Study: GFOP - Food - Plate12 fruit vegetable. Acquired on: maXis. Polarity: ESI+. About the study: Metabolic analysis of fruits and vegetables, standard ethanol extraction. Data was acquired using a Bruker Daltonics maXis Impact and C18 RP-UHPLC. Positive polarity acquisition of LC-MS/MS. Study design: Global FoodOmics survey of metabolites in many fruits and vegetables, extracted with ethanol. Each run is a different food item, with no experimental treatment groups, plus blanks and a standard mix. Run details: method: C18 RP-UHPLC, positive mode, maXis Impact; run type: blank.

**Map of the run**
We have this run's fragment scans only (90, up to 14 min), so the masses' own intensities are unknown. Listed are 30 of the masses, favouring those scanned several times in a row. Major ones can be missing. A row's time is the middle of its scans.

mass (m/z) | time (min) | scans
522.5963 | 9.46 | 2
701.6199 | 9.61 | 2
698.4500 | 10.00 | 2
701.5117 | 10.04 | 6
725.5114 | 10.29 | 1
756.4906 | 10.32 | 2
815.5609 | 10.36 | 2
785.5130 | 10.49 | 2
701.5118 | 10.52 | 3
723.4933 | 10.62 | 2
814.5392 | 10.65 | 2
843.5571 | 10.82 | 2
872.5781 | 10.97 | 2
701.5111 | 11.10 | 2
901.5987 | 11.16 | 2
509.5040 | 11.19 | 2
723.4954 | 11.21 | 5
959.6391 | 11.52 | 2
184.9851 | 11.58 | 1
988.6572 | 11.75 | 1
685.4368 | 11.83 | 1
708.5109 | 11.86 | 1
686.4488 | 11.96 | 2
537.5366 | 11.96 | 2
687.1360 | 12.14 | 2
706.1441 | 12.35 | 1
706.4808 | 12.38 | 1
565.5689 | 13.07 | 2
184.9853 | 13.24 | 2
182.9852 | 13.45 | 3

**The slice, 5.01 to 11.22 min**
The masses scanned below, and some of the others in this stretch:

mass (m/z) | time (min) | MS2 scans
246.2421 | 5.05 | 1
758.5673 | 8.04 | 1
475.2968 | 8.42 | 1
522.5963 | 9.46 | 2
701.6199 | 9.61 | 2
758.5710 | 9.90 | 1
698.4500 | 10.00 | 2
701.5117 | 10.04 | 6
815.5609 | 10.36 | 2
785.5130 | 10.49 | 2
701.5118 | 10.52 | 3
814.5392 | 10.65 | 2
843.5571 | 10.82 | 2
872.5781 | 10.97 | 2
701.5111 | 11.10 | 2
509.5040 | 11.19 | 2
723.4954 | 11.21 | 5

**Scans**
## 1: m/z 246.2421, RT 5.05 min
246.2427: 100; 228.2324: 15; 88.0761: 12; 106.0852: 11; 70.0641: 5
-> The ion is C14H32NO2+.

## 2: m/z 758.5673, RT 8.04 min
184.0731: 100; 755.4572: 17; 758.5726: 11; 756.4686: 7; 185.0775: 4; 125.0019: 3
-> Lipid: PC 34:2 (C42H80NO8P, [M+H]+).

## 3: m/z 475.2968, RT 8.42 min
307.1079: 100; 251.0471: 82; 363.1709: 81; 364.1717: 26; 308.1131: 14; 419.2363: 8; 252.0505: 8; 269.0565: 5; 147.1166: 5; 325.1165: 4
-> Peaks explained: 363.1709 C20H28O4P+, 307.1079 C16H20O4P+, 251.0471 C12H12O4P+. C28H44O4P+; most likely C28H43O4P as [M+H]+. No structure assigned. Likely class: Organic phosphoric acids and derivatives.

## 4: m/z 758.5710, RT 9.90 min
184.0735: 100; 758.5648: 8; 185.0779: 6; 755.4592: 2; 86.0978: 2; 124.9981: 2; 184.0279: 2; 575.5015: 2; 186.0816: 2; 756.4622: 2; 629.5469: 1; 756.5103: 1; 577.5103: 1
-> Lipid: PC 34:2 (C42H80NO8P, [M+H]+).

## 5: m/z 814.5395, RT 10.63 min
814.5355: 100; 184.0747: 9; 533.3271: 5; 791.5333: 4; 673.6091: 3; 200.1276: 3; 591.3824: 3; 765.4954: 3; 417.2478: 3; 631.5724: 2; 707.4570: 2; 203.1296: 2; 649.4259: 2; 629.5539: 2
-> Peaks explained: 200.1276 C10H18NO3+, 184.0747 C12H10NO+. Formula only (level 4): ion C47H77NO8P+; adduct uncertain.

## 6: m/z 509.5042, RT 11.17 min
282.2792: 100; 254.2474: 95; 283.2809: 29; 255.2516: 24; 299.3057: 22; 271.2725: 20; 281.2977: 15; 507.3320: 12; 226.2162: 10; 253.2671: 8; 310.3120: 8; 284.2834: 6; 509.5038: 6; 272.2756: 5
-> Assigned product ions: 310.3120 C20H40NO+, 299.3057 C18H39N2O+, 282.2792 C18H36NO+, 254.2474 C16H32NO+, 226.2162 C14H28NO+. C32H65N2O2+; most likely C32H64N2O2 as [M+H]+. No structure assigned. Likely class: Fatty Acyls.
Candidates for C32H64N2O2 [M+H]+, with the chance of each:
- N-[2-(tetradecanoylamino)ethyl]hexadecanamide, CCCCCCCCCCCCCCCC(=O)NCCNC(=O)CCCCCCCCCCCCC, p=0.50
- not listed, p=0.50

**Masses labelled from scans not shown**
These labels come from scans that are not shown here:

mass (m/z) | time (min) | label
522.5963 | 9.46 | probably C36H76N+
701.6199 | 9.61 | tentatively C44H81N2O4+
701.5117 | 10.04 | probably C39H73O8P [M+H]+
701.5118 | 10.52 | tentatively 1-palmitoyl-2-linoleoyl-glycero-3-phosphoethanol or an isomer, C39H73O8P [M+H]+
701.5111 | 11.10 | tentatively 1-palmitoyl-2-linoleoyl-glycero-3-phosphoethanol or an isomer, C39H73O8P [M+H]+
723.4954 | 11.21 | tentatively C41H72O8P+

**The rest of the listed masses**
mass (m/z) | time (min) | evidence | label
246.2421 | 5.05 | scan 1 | C14H32NO2+
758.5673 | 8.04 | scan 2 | PC 34:2, C42H80NO8P [M+H]+
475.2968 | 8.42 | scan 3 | probably C28H43O4P [M+H]+
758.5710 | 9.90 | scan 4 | PC 34:2, C42H80NO8P [M+H]+
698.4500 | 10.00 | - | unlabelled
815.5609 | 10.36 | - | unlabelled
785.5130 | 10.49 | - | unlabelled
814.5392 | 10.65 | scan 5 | C47H77NO8P+
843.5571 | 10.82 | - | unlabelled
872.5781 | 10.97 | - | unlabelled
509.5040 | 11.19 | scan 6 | probably C32H64N2O2 [M+H]+